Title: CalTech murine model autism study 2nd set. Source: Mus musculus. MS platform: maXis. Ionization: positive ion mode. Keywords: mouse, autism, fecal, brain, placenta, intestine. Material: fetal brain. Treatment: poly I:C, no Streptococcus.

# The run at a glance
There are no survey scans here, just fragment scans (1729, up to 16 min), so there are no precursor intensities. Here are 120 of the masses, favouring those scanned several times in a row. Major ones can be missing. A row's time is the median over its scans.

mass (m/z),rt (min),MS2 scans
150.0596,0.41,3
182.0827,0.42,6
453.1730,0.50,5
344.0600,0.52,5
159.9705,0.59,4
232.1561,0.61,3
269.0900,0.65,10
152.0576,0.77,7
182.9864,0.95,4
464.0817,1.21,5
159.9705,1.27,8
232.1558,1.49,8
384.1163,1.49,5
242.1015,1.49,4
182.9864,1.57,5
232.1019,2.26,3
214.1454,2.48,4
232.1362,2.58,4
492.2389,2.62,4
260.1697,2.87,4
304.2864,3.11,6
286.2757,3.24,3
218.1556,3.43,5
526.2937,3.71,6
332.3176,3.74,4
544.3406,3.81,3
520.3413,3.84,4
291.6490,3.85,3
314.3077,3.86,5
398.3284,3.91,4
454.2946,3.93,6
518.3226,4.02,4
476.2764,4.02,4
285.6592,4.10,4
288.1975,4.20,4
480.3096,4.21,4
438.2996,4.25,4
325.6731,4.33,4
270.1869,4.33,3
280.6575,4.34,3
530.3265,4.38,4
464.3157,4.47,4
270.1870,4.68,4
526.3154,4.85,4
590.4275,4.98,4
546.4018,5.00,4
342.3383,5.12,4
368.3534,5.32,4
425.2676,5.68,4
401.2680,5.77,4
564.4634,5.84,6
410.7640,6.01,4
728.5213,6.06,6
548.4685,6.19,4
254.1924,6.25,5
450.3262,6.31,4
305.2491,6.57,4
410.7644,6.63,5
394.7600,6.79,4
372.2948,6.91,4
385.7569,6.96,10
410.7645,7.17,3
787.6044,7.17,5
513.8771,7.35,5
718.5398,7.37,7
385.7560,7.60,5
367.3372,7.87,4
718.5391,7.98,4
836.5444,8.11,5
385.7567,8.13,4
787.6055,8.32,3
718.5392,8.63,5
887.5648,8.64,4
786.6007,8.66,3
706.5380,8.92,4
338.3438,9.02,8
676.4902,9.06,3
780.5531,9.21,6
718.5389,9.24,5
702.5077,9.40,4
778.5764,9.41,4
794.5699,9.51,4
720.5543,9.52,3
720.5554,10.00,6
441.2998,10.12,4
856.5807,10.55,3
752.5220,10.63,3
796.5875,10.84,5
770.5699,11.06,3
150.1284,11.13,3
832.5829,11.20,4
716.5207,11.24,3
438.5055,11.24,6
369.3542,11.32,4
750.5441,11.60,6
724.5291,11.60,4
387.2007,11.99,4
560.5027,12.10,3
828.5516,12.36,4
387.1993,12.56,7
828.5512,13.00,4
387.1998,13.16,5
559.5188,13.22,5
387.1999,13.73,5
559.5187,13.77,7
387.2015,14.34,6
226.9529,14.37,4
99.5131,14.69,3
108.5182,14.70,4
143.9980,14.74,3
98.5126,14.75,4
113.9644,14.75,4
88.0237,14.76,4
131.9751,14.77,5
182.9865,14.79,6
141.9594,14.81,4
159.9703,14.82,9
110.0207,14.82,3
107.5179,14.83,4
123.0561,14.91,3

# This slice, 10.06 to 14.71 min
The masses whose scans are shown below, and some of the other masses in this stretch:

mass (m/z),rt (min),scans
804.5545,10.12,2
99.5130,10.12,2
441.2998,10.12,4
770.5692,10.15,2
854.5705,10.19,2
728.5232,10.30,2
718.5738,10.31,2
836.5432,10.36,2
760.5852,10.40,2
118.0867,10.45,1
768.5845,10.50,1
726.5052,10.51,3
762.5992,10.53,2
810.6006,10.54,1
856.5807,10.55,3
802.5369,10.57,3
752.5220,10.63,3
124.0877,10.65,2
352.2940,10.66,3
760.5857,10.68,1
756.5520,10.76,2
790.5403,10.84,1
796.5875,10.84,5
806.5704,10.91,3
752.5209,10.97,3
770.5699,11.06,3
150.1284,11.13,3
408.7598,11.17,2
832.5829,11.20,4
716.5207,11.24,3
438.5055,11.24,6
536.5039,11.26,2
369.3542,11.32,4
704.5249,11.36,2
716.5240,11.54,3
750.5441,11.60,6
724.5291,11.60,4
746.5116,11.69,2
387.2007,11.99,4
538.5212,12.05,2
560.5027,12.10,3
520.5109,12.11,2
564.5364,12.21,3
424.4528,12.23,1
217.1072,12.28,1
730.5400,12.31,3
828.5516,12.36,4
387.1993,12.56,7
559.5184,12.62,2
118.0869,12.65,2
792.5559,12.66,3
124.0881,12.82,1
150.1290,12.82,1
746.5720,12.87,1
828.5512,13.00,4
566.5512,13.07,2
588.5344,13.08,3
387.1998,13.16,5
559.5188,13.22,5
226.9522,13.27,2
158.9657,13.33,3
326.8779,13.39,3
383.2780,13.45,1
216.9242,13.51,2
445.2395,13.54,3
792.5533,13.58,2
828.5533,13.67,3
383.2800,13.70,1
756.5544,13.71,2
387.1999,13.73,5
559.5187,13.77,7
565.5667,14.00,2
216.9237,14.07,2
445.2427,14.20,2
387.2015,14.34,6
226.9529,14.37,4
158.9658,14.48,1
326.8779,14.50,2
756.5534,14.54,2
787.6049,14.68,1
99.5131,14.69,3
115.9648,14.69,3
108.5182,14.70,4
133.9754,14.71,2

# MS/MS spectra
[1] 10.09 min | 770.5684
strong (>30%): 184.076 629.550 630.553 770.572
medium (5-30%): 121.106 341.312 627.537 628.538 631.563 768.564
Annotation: Tentative composition C43H81NO8P+. Class: Glycerophospholipids.
Peaks: 627.537 C41H71O4+; 629.550 C41H73O4+ (loss of C2H8NO4P); 770.572 precursor

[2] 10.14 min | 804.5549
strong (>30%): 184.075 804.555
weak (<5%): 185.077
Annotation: Level 3: PC 38:7 | C46H78NO8P | [M+H]+. Only the total of carbons and double bonds is known.
Peaks: 184.075 C5H15NO4P+; 804.555 precursor

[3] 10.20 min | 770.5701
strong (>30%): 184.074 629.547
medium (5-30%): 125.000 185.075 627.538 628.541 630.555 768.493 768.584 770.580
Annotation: Ion formula C43H81NO8P+; adduct and structure open. Class: Glycerophospholipids.
Peaks: 125.000 C2H6O4P+; 184.074 C5H15NO4P+; 627.538 C41H71O4+; 628.541 C37H75NO4P+ (loss of C6H6O4); 770.580 precursor

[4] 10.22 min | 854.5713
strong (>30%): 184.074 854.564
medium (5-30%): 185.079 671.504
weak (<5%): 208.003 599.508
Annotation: phosphatidylcholine; PC 42:10; C50H80NO8P; [M+H]+.
Peaks: 184.074 C5H15NO4P+; 599.508 C39H67O4+; 854.564 precursor

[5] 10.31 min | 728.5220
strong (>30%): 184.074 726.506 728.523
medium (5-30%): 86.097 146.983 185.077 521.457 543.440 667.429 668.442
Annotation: Ion C40H75NO8P+, likely [M+H]+ of C40H74NO8P; structure open. Class: Glycerophospholipids.
Peaks: 86.097 C5H12N+; 184.074 C5H15NO4P+; 521.457 C33H61O4+; 543.440 C35H59O4+; 728.523 precursor

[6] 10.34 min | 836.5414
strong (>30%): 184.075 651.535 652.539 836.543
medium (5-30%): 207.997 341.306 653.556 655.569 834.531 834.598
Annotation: Ion formula C46H79NO10P+; adduct and structure open.

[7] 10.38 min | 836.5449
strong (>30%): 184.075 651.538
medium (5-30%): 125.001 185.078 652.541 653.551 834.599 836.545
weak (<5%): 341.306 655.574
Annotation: phosphatidylserine; PS 40:6; C46H78NO10P; [M+H]+.
Peaks: 341.306 C21H41O3+; 655.574 C43H75O4+ (loss of C3H4NO6P); 836.545 precursor

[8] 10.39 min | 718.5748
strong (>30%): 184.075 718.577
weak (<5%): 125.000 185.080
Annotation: Lipid: PC O-32:1 (C40H80NO7P, [M+H]+). Only the total of carbons and double bonds is known.
Peaks: 125.000 C2H6O4P+; 184.075 C5H15NO4P+; 718.577 precursor

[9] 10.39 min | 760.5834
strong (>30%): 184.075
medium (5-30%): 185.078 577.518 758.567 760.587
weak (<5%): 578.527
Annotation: Fragments are those of a phosphatidylcholine. Mass fits PC 34:1, C42H82NO8P, as [M+H]+.
Peaks: 184.075 C5H15NO4P+; 760.587 precursor

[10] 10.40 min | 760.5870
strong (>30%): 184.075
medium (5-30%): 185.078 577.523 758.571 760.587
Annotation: phosphatidylcholine; PC 34:1; C42H82NO8P; [M+H]+. Only the total of carbons and double bonds is known.
Peaks: 184.075 C5H15NO4P+; 577.523 C37H69O4+ (loss of C5H14NO4P); 760.587 precursor

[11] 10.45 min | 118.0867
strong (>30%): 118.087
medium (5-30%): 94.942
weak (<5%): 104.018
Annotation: Tentative composition C5H12NO2+.

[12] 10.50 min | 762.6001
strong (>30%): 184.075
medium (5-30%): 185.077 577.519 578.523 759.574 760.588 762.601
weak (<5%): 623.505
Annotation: [M+H]+ of PC 34:0, C42H84NO8P (rule-based lipid annotation). Only the total of carbons and double bonds is known.
Peaks: 184.075 C5H15NO4P+; 577.519 C37H69O4+; 623.505 C34H72O7P+ (loss of C8H13NO); 762.601 precursor

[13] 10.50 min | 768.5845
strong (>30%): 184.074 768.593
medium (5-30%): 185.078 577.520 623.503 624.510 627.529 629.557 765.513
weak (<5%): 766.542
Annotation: Tentative composition C44H83NO7P+. Class: Glycerophospholipids. This scan alone may not settle the call.
Peaks: 184.074 C5H15NO4P+; 577.520 C37H69O4+ (loss of C7H14NO3P); 624.510 C37H71NO4P+ (loss of C7H12O3); 629.557 C41H73O4+ (loss of C3H10NO3P); 768.593 precursor

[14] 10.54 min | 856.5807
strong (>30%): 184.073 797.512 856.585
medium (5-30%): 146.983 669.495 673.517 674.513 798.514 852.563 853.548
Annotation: Tentative composition C48H84NNaO8P+.
Peaks: 146.983 C2H5NaO4P+; 797.512 C45H75NaO8P+ (loss of C3H9N); 856.585 precursor

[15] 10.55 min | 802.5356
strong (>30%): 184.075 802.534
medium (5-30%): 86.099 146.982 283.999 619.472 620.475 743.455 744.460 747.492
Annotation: Ion formula C44H78NNaO8P+; adduct and structure open. Class: Glycerophospholipids.
Peaks: 146.982 C2H5NaO4P+; 747.492 C41H73NaO8P+ (loss of C3H5N); 802.534 precursor

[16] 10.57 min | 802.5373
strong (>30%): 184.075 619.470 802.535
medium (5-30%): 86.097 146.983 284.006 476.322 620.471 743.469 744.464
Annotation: Ion formula C44H78NNaO8P+; adduct and structure open. Class: Glycerophospholipids.
Peaks: 86.097 C5H12N+; 146.983 C2H5NaO4P+; 743.469 C41H69NaO8P+ (loss of C3H9N); 744.464 C40H68NNaO8P+ (loss of C4H10); 802.535 precursor

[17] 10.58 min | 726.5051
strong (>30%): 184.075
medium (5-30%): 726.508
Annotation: Ion C40H73NO8P+, likely [M+H]+ of C40H72NO8P; structure open. Class: Glycerophospholipids.
Peaks: 184.075 C5H15NO4P+; 726.508 precursor

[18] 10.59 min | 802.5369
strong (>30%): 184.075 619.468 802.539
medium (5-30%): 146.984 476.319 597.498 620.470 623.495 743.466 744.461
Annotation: Ion formula C44H78NNaO8P+; adduct and structure open. Class: Glycerophospholipids.
Peaks: 597.498 C34H71NaO4P+; 743.466 C41H69NaO8P+ (loss of C3H9N); 744.461 C40H68NNaO8P+ (loss of C4H10); 802.539 precursor

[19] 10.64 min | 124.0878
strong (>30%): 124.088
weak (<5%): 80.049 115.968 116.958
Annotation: Ion formula C6H10N3+; adduct and structure open. This scan alone may not settle the call.

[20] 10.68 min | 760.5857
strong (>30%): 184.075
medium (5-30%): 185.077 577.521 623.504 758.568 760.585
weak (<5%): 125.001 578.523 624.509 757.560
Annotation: Fragments are those of a phosphatidylcholine. Mass fits PC 34:1, C42H82NO8P, as [M+H]+. Sum composition; the individual chains are not resolved.
Peaks: 125.001 C2H6O4P+; 184.075 C5H15NO4P+; 577.521 C37H69O4+ (loss of C5H14NO4P); 760.585 precursor

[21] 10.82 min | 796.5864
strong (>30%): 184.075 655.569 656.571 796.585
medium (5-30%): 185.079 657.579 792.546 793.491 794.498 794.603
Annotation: Ion formula C45H83NO8P+; adduct and structure open. Class: Glycerophospholipids.
Peaks: 655.569 C43H75O4+ (loss of C2H8NO4P); 796.585 precursor

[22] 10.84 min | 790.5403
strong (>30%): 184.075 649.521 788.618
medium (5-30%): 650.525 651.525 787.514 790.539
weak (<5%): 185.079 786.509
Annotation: Ion formula C45H77NO8P+; adduct and structure open. Class: Glycerophospholipids.
Peaks: 650.525 C39H73NO4P+ (loss of C6H4O4); 790.539 precursor

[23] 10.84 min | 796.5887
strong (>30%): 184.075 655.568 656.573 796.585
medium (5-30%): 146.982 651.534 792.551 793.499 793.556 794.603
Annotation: Ion formula C45H83NO8P+; adduct and structure open. Class: Glycerophospholipids.
Peaks: 655.568 C43H75O4+ (loss of C2H8NO4P); 796.585 precursor

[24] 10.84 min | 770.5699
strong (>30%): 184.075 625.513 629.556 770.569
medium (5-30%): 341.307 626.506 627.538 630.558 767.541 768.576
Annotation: Ion formula C43H81NO8P+; adduct and structure open. Class: Glycerophospholipids.
Peaks: 184.075 C5H15NO4P+; 341.307 C21H41O3+; 627.538 C41H71O4+; 629.556 C41H73O4+ (loss of C2H8NO4P); 770.569 precursor

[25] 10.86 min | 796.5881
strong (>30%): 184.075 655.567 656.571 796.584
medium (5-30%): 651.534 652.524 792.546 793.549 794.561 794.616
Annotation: Ion formula C45H83NO8P+; adduct and structure open. Class: Glycerophospholipids.
Peaks: 655.567 C43H75O4+ (loss of C2H8NO4P); 796.584 precursor

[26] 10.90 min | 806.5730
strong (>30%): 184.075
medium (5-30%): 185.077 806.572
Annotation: Lipid: PC 38:6 (C46H80NO8P, [M+H]+). Only the total of carbons and double bonds is known.

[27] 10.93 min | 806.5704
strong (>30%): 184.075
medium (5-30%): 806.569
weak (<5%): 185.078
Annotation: Level 3: PC 38:6 | C46H80NO8P | [M+H]+.
Peaks: 184.075 C5H15NO4P+

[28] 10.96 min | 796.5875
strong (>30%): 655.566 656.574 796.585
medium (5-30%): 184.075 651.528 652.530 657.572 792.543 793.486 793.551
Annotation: Ion formula C45H83NO8P+; adduct and structure open. Class: Glycerophospholipids.
Peaks: 655.566 C43H75O4+ (loss of C2H8NO4P); 656.574 C39H79NO4P+ (loss of C6H4O4); 796.585 precursor

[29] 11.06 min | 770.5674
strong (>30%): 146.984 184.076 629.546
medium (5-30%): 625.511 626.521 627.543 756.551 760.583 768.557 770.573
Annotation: Tentative composition C43H81NO8P+. Class: Glycerophospholipids.
Peaks: 146.984 C4H4O4P+; 627.543 C41H71O4+; 756.551 C42H79NO8P+ (loss of CH2); 770.573 precursor

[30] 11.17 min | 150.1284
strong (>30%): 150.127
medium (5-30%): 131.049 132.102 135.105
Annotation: Ion formula C10H16N+; adduct and structure open.

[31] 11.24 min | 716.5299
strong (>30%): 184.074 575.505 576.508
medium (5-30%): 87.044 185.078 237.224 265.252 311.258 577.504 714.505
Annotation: Ion formula C39H75NO8P+; adduct and structure open. Class: Glycerophospholipids.
Peaks: 87.044 C4H7O2+; 184.074 C5H15NO4P+; 237.224 C16H29O+; 265.252 C18H33O+; 311.258 C19H35O3+; 575.505 C37H67O4+ (loss of C2H8NO4P)

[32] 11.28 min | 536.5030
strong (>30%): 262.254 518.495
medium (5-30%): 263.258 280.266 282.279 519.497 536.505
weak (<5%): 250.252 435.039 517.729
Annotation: Ion C34H66NO3+, likely [M+H]+ of C34H65NO3; structure open. Class: Sphingolipids.
Peaks: 262.254 C18H32N+; 280.266 C18H34NO+; 282.279 C18H36NO+; 518.495 C34H64NO2+ (loss of H2O); 536.505 precursor

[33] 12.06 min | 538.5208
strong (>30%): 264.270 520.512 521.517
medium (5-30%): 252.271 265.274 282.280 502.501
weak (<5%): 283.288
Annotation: Lipid: Cer 18:1;O2/16:0 (C34H67NO3, [M+H]+).
Peaks: 252.271 C17H34N+; 264.270 C18H34N+; 282.280 C18H36NO+; 502.501 C34H64NO+ (loss of 2 H2O); 520.512 C34H66NO2+ (loss of H2O)

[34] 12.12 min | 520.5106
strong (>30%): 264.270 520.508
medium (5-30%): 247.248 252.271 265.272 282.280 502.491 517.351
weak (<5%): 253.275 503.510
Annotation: Appears at about the same time as scan 33, and the two masses fit one molecule, C34H67NO3, as [M+H]+ there and [M+H-H2O]+ here. So this ion is probably C34H66NO2+.
Peaks: 252.271 C17H34N+; 264.270 C18H34N+; 282.280 C18H36NO+; 520.508 precursor

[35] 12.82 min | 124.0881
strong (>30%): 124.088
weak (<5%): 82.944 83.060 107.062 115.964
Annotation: Ion formula C6H10N3+; adduct and structure open.
Peaks: 83.060 C4H7N2+ (loss of C2H3N); 107.062 C6H7N2+ (loss of NH3); 124.088 precursor

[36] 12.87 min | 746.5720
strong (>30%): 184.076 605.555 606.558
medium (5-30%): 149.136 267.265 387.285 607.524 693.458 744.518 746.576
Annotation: Ion formula C41H81NO8P+; adduct and structure open. Class: Glycerophospholipids.
Peaks: 184.076 C12H10NO+; 605.555 C39H73O4+ (loss of C2H8NO4P); 746.576 precursor

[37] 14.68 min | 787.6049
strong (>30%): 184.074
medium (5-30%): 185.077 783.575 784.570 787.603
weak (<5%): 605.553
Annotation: Ion formula C44H85NO8P+; adduct and structure open. Class: Glycerophospholipids. What was isolated is the M+1 isotope of that ion.

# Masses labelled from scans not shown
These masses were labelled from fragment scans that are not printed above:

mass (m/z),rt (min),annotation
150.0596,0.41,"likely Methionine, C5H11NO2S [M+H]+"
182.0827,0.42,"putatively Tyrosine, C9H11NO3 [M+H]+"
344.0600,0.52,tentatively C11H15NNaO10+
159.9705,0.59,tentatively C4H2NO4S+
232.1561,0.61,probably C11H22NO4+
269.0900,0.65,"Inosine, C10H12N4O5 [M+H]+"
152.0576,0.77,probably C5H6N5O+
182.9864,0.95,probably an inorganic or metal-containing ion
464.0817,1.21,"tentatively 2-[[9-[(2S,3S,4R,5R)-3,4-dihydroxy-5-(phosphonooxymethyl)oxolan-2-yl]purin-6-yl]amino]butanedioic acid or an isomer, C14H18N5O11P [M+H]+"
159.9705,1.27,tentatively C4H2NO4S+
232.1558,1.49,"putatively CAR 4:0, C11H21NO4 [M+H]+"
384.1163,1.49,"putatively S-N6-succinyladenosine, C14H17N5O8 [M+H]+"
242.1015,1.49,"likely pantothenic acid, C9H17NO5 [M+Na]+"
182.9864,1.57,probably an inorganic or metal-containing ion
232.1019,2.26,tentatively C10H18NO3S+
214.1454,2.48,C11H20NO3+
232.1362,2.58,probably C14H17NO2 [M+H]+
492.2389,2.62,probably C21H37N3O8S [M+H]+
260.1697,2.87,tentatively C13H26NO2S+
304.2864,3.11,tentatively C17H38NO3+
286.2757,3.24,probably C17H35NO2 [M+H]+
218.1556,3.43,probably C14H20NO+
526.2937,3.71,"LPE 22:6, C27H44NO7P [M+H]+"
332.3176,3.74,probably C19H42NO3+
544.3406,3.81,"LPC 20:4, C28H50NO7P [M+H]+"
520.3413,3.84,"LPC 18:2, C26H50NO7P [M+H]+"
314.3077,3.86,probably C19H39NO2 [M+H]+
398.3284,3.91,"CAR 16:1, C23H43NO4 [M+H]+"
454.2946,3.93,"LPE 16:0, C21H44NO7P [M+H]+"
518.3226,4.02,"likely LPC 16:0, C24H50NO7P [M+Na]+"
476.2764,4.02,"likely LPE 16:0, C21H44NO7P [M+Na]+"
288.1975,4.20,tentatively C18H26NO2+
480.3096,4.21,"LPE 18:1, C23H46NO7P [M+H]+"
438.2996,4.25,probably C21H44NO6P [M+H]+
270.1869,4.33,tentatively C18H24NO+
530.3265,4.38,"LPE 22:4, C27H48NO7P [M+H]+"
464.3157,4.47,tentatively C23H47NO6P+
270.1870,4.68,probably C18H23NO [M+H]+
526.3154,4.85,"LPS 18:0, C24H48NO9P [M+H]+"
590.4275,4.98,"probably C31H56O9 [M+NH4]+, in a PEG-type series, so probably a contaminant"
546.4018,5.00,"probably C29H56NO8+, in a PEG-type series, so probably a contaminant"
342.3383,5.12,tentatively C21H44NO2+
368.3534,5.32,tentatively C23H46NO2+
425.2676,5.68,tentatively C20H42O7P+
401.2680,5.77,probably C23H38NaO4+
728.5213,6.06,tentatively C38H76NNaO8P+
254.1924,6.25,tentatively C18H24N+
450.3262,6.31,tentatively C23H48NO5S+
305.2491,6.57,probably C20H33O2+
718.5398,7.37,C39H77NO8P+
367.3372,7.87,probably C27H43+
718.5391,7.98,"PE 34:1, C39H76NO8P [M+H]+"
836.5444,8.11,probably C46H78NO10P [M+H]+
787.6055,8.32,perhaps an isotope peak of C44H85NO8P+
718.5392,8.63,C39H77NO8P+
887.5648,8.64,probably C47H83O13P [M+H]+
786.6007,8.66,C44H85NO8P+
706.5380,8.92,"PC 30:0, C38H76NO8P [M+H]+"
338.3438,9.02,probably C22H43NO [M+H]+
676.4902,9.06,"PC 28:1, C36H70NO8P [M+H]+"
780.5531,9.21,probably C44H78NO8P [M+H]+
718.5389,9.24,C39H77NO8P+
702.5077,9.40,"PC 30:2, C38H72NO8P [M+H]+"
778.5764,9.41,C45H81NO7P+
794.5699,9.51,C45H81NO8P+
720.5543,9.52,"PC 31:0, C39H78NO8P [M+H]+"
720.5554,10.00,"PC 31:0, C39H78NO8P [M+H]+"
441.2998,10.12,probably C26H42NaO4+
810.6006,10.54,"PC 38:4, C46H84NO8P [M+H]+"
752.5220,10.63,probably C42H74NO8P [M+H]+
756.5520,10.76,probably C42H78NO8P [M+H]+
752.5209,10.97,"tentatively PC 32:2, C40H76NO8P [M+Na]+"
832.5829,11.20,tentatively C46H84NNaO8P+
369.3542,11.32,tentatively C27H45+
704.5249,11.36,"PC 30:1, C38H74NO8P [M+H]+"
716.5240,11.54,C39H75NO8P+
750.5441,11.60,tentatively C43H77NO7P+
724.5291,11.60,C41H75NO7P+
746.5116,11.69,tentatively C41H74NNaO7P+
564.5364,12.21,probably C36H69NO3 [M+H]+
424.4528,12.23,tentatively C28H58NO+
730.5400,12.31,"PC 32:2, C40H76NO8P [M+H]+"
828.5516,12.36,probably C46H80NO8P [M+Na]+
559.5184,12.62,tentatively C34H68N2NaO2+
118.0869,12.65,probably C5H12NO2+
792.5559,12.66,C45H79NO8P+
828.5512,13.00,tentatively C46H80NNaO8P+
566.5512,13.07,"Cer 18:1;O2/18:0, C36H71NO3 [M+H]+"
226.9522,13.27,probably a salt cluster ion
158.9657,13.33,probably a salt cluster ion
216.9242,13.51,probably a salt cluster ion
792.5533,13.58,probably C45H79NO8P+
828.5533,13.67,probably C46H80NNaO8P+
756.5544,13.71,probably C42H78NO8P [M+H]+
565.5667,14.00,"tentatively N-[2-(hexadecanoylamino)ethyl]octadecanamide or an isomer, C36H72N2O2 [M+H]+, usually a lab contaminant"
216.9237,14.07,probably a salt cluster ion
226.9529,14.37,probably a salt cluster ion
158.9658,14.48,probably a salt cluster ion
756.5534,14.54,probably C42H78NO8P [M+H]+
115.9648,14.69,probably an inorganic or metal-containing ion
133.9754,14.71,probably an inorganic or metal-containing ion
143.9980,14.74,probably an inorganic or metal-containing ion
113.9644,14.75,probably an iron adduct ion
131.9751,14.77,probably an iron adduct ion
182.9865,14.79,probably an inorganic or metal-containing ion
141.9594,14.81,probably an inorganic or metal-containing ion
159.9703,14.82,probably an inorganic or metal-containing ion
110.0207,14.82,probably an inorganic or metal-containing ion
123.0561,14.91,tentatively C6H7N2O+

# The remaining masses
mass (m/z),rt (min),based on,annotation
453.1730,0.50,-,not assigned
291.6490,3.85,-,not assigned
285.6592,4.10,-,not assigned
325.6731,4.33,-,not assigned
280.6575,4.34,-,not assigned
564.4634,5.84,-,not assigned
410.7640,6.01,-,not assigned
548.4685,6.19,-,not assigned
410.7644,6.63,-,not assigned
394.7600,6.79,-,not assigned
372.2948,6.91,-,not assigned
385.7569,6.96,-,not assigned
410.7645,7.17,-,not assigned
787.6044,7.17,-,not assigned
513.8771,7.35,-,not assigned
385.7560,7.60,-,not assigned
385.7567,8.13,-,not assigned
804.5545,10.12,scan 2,"PC 38:7, C46H78NO8P [M+H]+"
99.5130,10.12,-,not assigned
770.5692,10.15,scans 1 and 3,tentatively C43H81NO8P+
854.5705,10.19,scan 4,"PC 42:10, C50H80NO8P [M+H]+"
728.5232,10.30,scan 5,probably C40H74NO8P [M+H]+
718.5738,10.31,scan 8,"PC O-32:1, C40H80NO7P [M+H]+"
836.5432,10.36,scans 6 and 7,"PS 40:6, C46H78NO10P [M+H]+"
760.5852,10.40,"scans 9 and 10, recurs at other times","PC 34:1, C42H82NO8P [M+H]+ (perhaps background, or a peak's tail)"
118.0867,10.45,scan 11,tentatively C5H12NO2+
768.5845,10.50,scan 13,tentatively C44H83NO7P+
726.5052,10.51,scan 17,probably C40H72NO8P [M+H]+
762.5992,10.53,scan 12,"PC 34:0, C42H84NO8P [M+H]+"
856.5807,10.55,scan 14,tentatively C48H84NNaO8P+
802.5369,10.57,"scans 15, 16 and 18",C44H78NNaO8P+
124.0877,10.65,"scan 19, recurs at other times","probably C6H10N3+ (perhaps background, or a peak's tail)"
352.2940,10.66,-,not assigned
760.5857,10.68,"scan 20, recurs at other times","PC 34:1, C42H82NO8P [M+H]+ (perhaps background, or a peak's tail)"
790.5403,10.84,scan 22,C45H77NO8P+
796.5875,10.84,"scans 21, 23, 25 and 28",C45H83NO8P+
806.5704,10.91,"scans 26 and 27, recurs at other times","PC 38:6, C46H80NO8P [M+H]+ (perhaps background, or a peak's tail)"
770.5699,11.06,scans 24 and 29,C43H81NO8P+
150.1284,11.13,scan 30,C10H16N+
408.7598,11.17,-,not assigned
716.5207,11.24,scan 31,C39H75NO8P+
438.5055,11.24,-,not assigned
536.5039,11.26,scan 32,probably C34H65NO3 [M+H]+
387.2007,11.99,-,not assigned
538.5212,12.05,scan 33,"Cer 18:1;O2/16:0, C34H67NO3 [M+H]+"
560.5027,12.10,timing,probably [M+Na]+ of the molecule that gives 538.5212 (Cer 18:1;O2/16:0)
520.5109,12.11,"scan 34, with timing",probably [M+H-H2O]+ of the molecule that gives 538.5212 (Cer 18:1;O2/16:0)
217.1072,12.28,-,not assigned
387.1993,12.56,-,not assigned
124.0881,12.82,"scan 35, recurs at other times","C6H10N3+ (perhaps background, or a peak's tail)"
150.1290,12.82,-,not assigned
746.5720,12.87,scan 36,C41H81NO8P+
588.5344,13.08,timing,probably [M+Na]+ of the molecule that gives 566.5512 (Cer 18:1;O2/18:0)
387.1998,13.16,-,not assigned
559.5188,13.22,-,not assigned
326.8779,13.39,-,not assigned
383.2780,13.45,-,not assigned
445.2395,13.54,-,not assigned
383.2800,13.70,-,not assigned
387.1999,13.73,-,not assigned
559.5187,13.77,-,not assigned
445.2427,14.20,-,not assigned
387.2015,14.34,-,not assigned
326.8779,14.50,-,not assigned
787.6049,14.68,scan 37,perhaps an isotope peak of C44H85NO8P+
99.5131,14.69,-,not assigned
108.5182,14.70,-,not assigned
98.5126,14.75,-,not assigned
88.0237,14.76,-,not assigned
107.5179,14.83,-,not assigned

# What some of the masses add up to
- At 12.05 min, 3 masses probably come from one molecule, Cer 18:1;O2/16:0 (C34H67NO3): 538.5212 [M+H]+, 560.5027 [M+Na]+ and 520.5109 [M+H-H2O]+.
- At 13.07 min, 2 masses probably come from one molecule, Cer 18:1;O2/18:0 (C36H71NO3): 566.5512 [M+H]+ and 588.5344 [M+Na]+.